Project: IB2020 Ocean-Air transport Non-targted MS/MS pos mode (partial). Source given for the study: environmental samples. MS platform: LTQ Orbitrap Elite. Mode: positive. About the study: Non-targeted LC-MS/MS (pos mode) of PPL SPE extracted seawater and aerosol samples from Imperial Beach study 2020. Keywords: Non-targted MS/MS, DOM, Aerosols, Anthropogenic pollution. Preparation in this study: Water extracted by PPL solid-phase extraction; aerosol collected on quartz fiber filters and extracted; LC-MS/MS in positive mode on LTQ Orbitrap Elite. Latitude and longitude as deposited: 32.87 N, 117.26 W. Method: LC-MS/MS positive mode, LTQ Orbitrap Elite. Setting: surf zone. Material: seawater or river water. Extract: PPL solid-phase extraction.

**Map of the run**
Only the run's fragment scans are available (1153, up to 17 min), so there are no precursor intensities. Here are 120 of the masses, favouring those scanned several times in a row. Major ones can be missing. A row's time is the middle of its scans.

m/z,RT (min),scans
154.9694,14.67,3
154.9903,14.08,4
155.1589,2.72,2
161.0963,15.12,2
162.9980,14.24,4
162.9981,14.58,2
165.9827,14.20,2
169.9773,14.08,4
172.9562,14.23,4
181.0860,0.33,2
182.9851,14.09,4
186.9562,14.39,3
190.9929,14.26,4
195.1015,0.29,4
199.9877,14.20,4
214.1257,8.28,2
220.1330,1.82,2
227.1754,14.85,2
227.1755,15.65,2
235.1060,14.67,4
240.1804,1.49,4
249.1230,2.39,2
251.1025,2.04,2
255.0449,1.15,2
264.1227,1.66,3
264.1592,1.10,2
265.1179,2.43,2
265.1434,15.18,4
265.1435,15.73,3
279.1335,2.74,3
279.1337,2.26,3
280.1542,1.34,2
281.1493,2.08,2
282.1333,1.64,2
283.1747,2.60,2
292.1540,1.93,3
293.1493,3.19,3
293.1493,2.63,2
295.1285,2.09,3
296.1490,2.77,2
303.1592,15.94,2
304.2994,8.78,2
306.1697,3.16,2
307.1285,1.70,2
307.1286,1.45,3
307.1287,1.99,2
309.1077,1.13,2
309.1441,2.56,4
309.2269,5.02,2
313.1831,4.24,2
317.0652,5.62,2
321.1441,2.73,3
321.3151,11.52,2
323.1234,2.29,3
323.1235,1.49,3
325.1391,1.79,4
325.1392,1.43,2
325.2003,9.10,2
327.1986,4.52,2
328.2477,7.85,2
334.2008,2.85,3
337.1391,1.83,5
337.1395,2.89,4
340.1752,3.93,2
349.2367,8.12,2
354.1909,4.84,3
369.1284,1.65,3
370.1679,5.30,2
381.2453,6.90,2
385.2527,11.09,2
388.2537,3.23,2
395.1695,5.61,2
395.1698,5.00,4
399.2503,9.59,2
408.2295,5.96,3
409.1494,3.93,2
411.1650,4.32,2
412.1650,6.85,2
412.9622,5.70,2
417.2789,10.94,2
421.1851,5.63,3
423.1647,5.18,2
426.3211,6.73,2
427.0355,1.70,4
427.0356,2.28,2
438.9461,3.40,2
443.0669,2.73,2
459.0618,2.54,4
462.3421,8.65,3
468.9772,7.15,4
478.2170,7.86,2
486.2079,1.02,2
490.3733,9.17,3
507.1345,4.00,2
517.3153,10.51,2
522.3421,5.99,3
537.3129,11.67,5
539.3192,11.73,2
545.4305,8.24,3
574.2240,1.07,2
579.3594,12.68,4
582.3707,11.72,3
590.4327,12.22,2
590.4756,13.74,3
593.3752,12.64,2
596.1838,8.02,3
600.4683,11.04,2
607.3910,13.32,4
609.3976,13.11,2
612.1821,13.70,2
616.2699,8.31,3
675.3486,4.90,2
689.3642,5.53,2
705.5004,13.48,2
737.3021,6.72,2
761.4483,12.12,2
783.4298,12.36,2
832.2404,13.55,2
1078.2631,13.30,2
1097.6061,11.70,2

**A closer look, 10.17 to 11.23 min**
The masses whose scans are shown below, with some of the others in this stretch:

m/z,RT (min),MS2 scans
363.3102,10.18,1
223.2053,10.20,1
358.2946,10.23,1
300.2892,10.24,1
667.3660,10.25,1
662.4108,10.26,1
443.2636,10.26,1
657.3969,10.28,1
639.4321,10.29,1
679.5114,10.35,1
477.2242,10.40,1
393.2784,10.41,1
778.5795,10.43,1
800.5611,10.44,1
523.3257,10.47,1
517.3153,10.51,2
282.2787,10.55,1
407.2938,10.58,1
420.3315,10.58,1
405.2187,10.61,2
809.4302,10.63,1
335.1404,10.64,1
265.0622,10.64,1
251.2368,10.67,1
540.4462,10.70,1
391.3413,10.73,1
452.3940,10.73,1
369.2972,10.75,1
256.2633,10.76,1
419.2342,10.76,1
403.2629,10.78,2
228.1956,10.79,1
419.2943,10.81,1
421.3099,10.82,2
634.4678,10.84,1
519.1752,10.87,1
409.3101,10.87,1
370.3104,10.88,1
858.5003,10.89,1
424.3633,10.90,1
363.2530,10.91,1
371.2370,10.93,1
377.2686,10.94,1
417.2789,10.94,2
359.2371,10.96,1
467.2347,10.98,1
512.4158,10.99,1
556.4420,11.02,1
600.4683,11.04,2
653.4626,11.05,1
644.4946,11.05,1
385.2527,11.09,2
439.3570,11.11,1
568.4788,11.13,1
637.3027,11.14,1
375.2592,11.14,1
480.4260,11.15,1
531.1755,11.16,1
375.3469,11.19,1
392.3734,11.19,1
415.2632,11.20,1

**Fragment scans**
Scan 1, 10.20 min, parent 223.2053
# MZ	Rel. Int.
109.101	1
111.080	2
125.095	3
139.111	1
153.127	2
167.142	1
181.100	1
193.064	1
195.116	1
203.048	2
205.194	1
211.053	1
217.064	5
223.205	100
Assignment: Ion C15H27O+, likely [M+H]+ of C15H26O; structure open.
Assigned peaks:
223.205 = precursor
205.194 = C15H25+ (H2O lost)
167.142 = C11H19O+ (C4H8 lost)
153.127 = C10H17O+ (C5H10 lost)
139.111 = C9H15O+ (C6H12 lost)
125.095 = C8H13O+ (C7H14 lost)
111.080 = C7H11O+
109.101 = C8H13+

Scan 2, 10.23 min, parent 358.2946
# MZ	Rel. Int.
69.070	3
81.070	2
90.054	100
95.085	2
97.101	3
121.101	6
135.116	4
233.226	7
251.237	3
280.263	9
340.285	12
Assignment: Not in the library, but it fragments like 2-(3-hydroxyheptadecanamido)acetic acid (CCCCCCCCCCCCCCC(O)CC(=O)NCC(=O)O) offset by +14.0157 = +CH2. 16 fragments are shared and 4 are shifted. So [M+H]+ of C20H39NO4. Likely change: one more CH2 (methylated form or homolog). Treat the relationship as a lead only.
Assigned peaks:
280.263 = C18H34NO+ (C2H6O3 lost)
233.226 = C17H29+
135.116 = C10H15+
121.101 = C9H13+
97.101 = C7H13+
95.085 = C7H11+
90.054 = C3H8NO2+
81.070 = C6H9+

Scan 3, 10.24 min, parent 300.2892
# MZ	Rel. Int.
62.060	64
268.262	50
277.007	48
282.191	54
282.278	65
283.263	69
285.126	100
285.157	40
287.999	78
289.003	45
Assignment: NAE 16:0, C18H37NO2, [M+H]+; N-acylethanolamine by its class-specific fragments.
Assigned peaks:
282.278 = C18H36NO+ (H2O lost)
268.262 = C17H34NO+ (CH4O lost)
62.060 = C2H8NO+

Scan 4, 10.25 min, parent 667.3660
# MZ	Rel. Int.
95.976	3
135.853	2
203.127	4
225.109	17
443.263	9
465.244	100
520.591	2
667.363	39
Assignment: Ion C33H56NaO12+, likely [M+Na]+ of C33H56O12; structure open.
Candidates for C33H56O12 [M+Na]+, with the chance of each:
0.20 COC(=O)CCCCCCCC(=O)OCC(COC(=O)CCCCCCCC(=O)OC)OC(=O)CCCCCCCC(=O)OC (in silico)
0.80 none of these
Assigned peaks:
667.363 = precursor
465.244 = C23H38NaO8+
443.263 = C23H39O8+
225.109 = C10H18NaO4+

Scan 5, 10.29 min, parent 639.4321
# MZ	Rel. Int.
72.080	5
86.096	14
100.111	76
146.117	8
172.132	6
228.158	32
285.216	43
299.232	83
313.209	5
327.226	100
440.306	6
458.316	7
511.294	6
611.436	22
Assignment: Ion C33H59N4O8+, likely [M+H]+ of C33H58N4O8; structure open.
Assigned peaks:
611.436 = C32H59N4O7+ (CO lost)
327.226 = C17H31N2O4+
299.232 = C16H31N2O3+
285.216 = C15H29N2O3+
228.158 = C12H22NO3+
172.132 = C9H18NO2+
146.117 = C7H16NO2+
100.111 = C6H14N+
86.096 = C5H12N+
72.080 = C4H10N+

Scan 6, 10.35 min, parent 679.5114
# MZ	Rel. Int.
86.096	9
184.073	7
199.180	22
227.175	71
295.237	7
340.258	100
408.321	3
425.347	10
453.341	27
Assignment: The ion is C36H67N6O6+.
Assigned peaks:
453.341 = C24H45N4O4+
425.347 = C23H45N4O3+
340.258 = C18H34N3O3+
295.237 = C17H31N2O2+
227.175 = C12H23N2O2+
199.180 = C11H23N2O+
86.096 = C5H12N+

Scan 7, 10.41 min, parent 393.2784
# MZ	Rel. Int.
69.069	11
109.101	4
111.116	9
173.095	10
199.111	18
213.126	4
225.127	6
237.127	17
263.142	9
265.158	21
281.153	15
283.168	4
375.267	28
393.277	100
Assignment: The ion is C27H37O2+.
Assigned peaks:
393.277 = precursor
375.267 = C27H35O+ (H2O lost)
283.168 = C19H23O2+
281.153 = C19H21O2+
265.158 = C19H21O+
263.142 = C19H19O+
237.127 = C17H17O+
225.127 = C16H17O+
213.126 = C15H17O+
199.111 = C14H15O+
173.095 = C12H13O+
111.116 = C8H15+
109.101 = C8H13+
69.069 = C5H9+

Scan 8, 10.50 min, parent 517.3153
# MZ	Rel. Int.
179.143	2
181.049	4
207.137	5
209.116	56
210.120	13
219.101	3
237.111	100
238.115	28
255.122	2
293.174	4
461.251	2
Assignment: Ion C30H45O7+, likely [M+H]+ of C30H44O7; structure open.
Assigned peaks:
237.111 = C13H17O4+
209.116 = C12H17O3+
207.137 = C13H19O2+

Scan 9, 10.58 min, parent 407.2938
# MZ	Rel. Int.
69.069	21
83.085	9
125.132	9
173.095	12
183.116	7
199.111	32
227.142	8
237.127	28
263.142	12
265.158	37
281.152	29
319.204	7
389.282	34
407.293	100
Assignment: The ion is C28H39O2+.
Assigned peaks:
407.293 = precursor
389.282 = C28H37O+ (H2O lost)
319.204 = C23H27O+ (C5H12O lost)
281.152 = C19H21O2+
265.158 = C19H21O+
263.142 = C19H19O+
237.127 = C17H17O+
227.142 = C16H19O+
199.111 = C14H15O+
183.116 = C14H15+
173.095 = C12H13O+
125.132 = C9H17+
83.085 = C6H11+
69.069 = C5H9+

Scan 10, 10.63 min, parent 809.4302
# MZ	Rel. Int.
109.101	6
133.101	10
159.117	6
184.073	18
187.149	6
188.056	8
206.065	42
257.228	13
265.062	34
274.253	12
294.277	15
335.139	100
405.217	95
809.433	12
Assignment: Ion C46H67O8P2+, likely [2M+H]+ of C23H33O4P; structure open. This ion alone may not settle the call.
Assigned peaks:
809.433 = precursor
405.217 = C23H34O4P+
335.139 = C18H24O4P+
265.062 = C13H14O4P+
159.117 = C12H15+
133.101 = C10H13+
109.101 = C8H13+

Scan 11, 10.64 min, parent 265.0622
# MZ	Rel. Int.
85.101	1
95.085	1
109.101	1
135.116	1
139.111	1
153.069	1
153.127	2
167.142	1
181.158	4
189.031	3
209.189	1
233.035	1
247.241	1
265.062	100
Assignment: Best ion formula, uncertain: C13H14O4P+. This scan alone may not settle the call.

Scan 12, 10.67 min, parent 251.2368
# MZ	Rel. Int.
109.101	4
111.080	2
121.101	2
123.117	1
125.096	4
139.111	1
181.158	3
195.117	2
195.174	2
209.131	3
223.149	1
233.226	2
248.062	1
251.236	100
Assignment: Ion C17H31O+, likely [M+H]+ of C17H30O; structure open.
Candidates for C17H30O [M+H]+, with the chance of each:
0.26 5,5-dimethyl-3-nonylcyclohex-2-en-1-one, CCCCCCCCCC1=CC(=O)CC(C)(C)C1
0.74 none of these
Assigned peaks:
251.236 = precursor
233.226 = C17H29+ (H2O lost)
195.174 = C13H23O+ (C4H8 lost)
181.158 = C12H21O+ (C5H10 lost)
139.111 = C9H15O+
125.096 = C8H13O+
123.117 = C9H15+
121.101 = C9H13+
111.080 = C7H11O+
109.101 = C8H13+

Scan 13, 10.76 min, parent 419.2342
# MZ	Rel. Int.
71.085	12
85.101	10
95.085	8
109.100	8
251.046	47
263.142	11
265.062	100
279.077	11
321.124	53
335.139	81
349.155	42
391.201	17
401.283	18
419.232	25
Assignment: Precursor loses C2H4 to 391.201. Small ions: 109.100 C8H13+, 95.085 C7H11+, 85.101 C6H13+, 71.085 C5H11+. No confident formula. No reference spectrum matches.

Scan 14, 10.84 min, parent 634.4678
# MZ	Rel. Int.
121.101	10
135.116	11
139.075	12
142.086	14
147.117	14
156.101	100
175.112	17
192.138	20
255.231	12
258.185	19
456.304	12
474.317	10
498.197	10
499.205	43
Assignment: Best ion formula, uncertain: C37H64NO7+. This ion alone may not settle the call.
Assigned peaks:
258.185 = C17H24NO+
255.231 = C16H31O2+
192.138 = C12H18NO+
175.112 = C12H15O+
156.101 = C8H14NO2+
147.117 = C11H15+
142.086 = C7H12NO2+
139.075 = C8H11O2+
135.116 = C10H15+
121.101 = C9H13+

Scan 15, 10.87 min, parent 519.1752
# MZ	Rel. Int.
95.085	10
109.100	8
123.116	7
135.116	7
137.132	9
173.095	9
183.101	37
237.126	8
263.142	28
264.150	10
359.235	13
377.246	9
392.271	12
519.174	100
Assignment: Small ions: 137.132 C10H17+, 135.116 C10H15+, 123.116 C9H15+, 109.100 C8H13+, 95.085 C7H11+. No confident formula. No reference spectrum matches.

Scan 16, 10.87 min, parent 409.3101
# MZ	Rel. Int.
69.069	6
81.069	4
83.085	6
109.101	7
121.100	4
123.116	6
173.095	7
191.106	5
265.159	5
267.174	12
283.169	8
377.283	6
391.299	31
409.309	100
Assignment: The ion is C28H41O2+.
Assigned peaks:
409.309 = precursor
391.299 = C28H39O+ (H2O lost)
377.283 = C27H37O+ (CH4O lost)
283.169 = C19H23O2+
267.174 = C19H23O+
265.159 = C19H21O+
191.106 = C12H15O2+
173.095 = C12H13O+
123.116 = C9H15+
121.100 = C9H13+
109.101 = C8H13+
83.085 = C6H11+
81.069 = C6H9+
69.069 = C5H9+

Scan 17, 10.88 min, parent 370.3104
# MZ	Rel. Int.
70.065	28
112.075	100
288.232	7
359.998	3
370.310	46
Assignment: Best ion formula, uncertain: C25H40NO+.
Assigned peaks:
370.310 = precursor
288.232 = C19H30NO+ (C6H10 lost)
112.075 = C6H10NO+
70.065 = C4H8N+

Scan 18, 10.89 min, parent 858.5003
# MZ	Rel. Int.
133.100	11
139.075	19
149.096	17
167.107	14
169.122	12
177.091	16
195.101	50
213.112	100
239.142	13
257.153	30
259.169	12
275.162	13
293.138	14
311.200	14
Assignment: The ion is C47H72NO13+.
Assigned peaks:
311.200 = C21H27O2+
293.138 = C16H21O5+
275.162 = C17H23O3+
257.153 = C17H21O2+
239.142 = C17H19O+
213.112 = C11H17O4+
195.101 = C11H15O3+
177.091 = C11H13O2+
169.122 = C10H17O2+
167.107 = C10H15O2+
149.096 = C10H13O+
139.075 = C8H11O2+
133.100 = C10H13+

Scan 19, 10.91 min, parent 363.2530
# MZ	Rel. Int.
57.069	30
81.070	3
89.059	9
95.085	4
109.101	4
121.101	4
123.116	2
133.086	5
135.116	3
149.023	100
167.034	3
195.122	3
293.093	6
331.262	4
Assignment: The ion is C22H35O4+. Likely class: Benzene and substituted derivatives.
Assigned peaks:
149.023 = C8H5O3+
121.101 = C9H13+
57.069 = C4H9+

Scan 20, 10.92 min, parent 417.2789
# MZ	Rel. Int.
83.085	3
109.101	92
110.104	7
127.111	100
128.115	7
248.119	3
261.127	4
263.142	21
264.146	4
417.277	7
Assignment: Formula only (level 4): ion C29H37O2+; adduct uncertain.
Assigned peaks:
417.277 = precursor
263.142 = C19H19O+
261.127 = C19H17O+
127.111 = C8H15O+
109.101 = C8H13+

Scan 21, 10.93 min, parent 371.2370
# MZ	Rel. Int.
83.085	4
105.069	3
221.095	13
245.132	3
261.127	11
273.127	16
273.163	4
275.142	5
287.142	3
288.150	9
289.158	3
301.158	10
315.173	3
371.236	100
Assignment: Best ion formula, uncertain: C27H31O+.
Assigned peaks:
371.236 = precursor
315.173 = C23H23O+ (C4H8 lost)
301.158 = C22H21O+ (C5H10 lost)
289.158 = C21H21O+ (C6H10 lost)
288.150 = C21H20O+•
287.142 = C21H19O+ (C6H12 lost)
275.142 = C20H19O+ (C7H12 lost)
273.163 = C21H21+ (C6H10O lost)
273.127 = C20H17O+ (C7H14 lost)
261.127 = C19H17O+
245.132 = C19H17+
221.095 = C16H13O+
105.069 = C8H9+
83.085 = C6H11+

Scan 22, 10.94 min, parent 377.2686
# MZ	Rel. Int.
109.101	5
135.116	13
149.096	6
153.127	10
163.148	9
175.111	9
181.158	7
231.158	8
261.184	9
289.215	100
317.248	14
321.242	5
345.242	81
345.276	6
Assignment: The ion is C23H37O4+.
Assigned peaks:
345.242 = C22H33O3+ (CH4O lost)
321.242 = C20H33O3+ (C3H4O lost)
289.215 = C19H29O2+ (C4H8O2 lost)
261.184 = C17H25O2+
231.158 = C12H23O4+
181.158 = C12H21O+
175.111 = C12H15O+
163.148 = C12H19+
153.127 = C10H17O+
149.096 = C10H13O+
135.116 = C10H15+
109.101 = C8H13+

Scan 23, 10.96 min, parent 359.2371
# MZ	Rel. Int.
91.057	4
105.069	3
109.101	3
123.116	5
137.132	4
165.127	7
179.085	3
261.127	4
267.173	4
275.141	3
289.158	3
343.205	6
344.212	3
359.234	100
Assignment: Tentative formulas, best first: C26H31O+, score 0.77. Under C26H31O+: peaks explained: 343.205 C25H27O+, 289.158 C21H21O+, 275.141 C20H19O+, 267.173 C19H23O+, 261.127 C19H17O+, 179.085 C14H11+, 165.127 C11H17O+, 137.132 C10H17+, 123.116 C9H15+, 109.101 C8H13+, 105.069 C8H9+. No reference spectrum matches.

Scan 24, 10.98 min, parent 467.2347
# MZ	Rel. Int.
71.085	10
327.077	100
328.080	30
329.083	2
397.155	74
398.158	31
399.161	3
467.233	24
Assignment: Best ion formula, uncertain: C28H36O4P+.
Assigned peaks:
467.233 = precursor
397.155 = C23H26O4P+ (C5H10 lost)
327.077 = C18H16O4P+
71.085 = C5H11+

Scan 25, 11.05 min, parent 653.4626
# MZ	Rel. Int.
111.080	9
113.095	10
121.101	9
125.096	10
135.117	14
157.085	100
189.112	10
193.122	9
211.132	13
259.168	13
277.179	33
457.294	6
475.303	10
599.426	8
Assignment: Best ion formula, uncertain: C37H65O9+.
Assigned peaks:
599.426 = C37H59O6+ (3 H2O lost)
277.179 = C17H25O3+
259.168 = C17H23O2+
211.132 = C12H19O3+
193.122 = C12H17O2+
189.112 = C9H17O4+
157.085 = C8H13O3+
135.117 = C10H15+
125.096 = C8H13O+
121.101 = C9H13+
113.095 = C7H13O+
111.080 = C7H11O+

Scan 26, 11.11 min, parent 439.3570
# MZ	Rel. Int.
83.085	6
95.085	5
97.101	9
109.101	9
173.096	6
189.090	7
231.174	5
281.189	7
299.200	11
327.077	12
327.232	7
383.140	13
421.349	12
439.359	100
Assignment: Small ions: 109.101 C8H13+, 97.101 C7H13+, 95.085 C7H11+, 83.085 C6H11+. No confident formula. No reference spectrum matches.

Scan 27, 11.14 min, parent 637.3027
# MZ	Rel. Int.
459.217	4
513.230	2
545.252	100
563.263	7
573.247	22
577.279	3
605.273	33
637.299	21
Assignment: Ion C37H41N4O6+, likely [M+H]+ of C37H40N4O6; structure open.
Candidates for C37H40N4O6 [M+H]+, with the chance of each:
0.26 C=Cc1c(C)c2cc3nc(c(CC(=O)OC)c4nc(cc5[nH]c(cc1[nH]2)c(C)c5CC)C(C)=C4C(=O)OC)C(=CCC(=O)OC)C3C
0.03 C=Cc1c(C)c2cc3nc(c(CCC(=O)OC)c4nc(cc5[nH]c(cc1[nH]2)c(C)c5CC)C(C)=C4C(=O)OC)C(CCC(=O)O)=C3C
0.71 none of these
Assigned peaks:
637.299 = precursor
605.273 = C36H37N4O5+ (CH4O lost)
573.247 = C35H33N4O4+
563.263 = C34H35N4O4+ (C3H6O2 lost)
545.252 = C34H33N4O3+ (C3H8O3 lost)

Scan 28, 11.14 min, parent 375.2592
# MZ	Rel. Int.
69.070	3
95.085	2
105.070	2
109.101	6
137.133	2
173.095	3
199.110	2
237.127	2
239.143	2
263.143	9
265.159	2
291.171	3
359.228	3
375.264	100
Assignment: Small ions: 109.101 C8H13+, 105.070 C8H9+, 95.085 C7H11+, 69.070 C5H9+. No confident formula. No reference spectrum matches.

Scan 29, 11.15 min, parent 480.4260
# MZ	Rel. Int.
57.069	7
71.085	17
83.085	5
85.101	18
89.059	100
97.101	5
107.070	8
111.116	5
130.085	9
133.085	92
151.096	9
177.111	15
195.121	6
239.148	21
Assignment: Ion C26H58NO6+, likely [M+NH4]+ of C26H54O6; structure open.
Candidates for C26H54O6 [M+NH4]+, with the chance of each:
0.48 2-[2-[2-[2-(2-hexadecoxyethoxy)ethoxy]ethoxy]ethoxy]ethanol, CCCCCCCCCCCCCCCCOCCOCCOCCOCCOCCO
0.52 none of these
Assigned peaks:
239.148 = C10H23O6+
195.121 = C8H19O5+
151.096 = C6H15O4+
111.116 = C8H15+
107.070 = C4H11O3+
97.101 = C7H13+
85.101 = C6H13+
83.085 = C6H11+
71.085 = C5H11+
57.069 = C4H9+

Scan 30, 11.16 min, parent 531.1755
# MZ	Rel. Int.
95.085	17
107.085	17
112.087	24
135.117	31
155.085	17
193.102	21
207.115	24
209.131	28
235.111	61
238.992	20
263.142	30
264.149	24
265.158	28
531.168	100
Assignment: Small ions: 155.085 C12H11+, 135.117 C10H15+, 107.085 C8H11+, 95.085 C7H11+. No confident formula. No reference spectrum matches.

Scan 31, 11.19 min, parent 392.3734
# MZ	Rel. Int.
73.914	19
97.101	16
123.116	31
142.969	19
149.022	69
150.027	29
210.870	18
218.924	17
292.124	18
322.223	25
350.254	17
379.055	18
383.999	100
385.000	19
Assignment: Best ion formula, uncertain: C22H50NO4+. This ion alone may not settle the call.

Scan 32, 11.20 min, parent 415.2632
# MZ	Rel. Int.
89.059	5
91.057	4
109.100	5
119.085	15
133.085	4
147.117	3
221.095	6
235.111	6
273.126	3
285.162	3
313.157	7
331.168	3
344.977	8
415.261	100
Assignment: Small ions: 147.117 C11H15+, 133.085 C6H13O3+, 119.085 C9H11+, 109.100 C8H13+, 89.059 C4H9O2+. Commonly read as 133.085 (polyethylene glycol unit), 89.059 (polyethylene glycol unit), though other structures fit. No confident formula. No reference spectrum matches.

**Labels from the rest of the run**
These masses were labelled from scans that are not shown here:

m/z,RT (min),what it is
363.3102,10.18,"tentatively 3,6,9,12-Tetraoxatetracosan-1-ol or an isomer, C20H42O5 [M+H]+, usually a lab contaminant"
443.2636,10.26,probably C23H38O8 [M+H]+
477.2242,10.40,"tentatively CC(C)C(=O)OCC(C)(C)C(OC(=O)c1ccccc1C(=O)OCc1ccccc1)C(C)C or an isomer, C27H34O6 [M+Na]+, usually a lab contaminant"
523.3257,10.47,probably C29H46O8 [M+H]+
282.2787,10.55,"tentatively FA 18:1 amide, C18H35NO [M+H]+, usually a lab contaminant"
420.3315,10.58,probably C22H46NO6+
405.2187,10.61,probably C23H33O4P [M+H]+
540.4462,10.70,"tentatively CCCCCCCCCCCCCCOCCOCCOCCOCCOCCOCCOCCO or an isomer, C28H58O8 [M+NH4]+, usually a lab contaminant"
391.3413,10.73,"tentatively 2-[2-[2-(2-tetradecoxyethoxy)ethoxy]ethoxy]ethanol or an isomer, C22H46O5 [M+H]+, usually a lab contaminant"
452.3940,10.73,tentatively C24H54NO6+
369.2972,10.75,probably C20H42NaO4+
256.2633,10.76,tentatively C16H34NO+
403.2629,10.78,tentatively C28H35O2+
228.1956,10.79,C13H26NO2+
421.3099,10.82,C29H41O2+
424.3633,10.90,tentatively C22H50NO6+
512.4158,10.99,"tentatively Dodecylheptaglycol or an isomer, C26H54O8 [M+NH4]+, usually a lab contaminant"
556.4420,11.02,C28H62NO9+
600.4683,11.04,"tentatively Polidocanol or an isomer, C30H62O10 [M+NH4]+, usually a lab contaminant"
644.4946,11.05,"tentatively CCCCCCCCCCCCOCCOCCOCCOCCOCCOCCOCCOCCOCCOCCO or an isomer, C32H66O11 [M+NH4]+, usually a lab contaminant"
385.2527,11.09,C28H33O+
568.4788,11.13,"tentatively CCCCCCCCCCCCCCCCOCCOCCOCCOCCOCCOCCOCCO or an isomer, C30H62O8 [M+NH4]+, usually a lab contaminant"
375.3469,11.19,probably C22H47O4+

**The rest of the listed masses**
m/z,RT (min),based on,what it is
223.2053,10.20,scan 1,probably C15H26O [M+H]+
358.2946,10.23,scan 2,probably C20H39NO4 [M+H]+
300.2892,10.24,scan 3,"NAE 16:0, C18H37NO2 [M+H]+"
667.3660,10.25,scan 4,probably C33H56O12 [M+Na]+
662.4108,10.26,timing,probably [M+NH4]+ of the molecule that gives 667.3660 (C33H56O12)
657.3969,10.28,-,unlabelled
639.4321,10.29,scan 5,probably C33H58N4O8 [M+H]+
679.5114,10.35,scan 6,C36H67N6O6+
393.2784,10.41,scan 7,C27H37O2+
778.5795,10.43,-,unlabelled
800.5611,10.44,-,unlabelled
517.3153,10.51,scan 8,probably C30H44O7 [M+H]+
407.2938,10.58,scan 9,C28H39O2+
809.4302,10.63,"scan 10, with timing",probably [2M+H]+ of the molecule that gives 405.2187 (C23H33O4P)
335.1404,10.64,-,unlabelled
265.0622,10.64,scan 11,tentatively C13H14O4P+
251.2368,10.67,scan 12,probably C17H30O [M+H]+
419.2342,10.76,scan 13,unlabelled
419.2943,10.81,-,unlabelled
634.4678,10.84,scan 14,tentatively C37H64NO7+
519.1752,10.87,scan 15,unlabelled
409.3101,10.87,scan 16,C28H41O2+
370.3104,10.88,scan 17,tentatively C25H40NO+
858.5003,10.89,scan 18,C47H72NO13+
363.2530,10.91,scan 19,C22H35O4+
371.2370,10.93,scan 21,tentatively C27H31O+
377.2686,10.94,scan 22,C23H37O4+
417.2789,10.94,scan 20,C29H37O2+
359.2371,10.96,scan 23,unlabelled
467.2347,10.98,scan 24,tentatively C28H36O4P+
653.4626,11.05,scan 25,tentatively C37H65O9+
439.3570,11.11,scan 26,unlabelled
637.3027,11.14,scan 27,probably C37H40N4O6 [M+H]+
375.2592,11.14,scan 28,unlabelled
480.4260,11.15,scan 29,probably C26H54O6 [M+NH4]+
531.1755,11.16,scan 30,unlabelled
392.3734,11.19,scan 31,tentatively C22H50NO4+
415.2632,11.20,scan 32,unlabelled

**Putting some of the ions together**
- At 10.25 min, 2 masses probably come from one molecule, C33H56O12: 667.3660 [M+Na]+ and 662.4108 [M+NH4]+.
- At 10.61 min, 2 masses probably come from one molecule, C23H33O4P: 405.2187 [M+H]+ and 809.4302 [2M+H]+.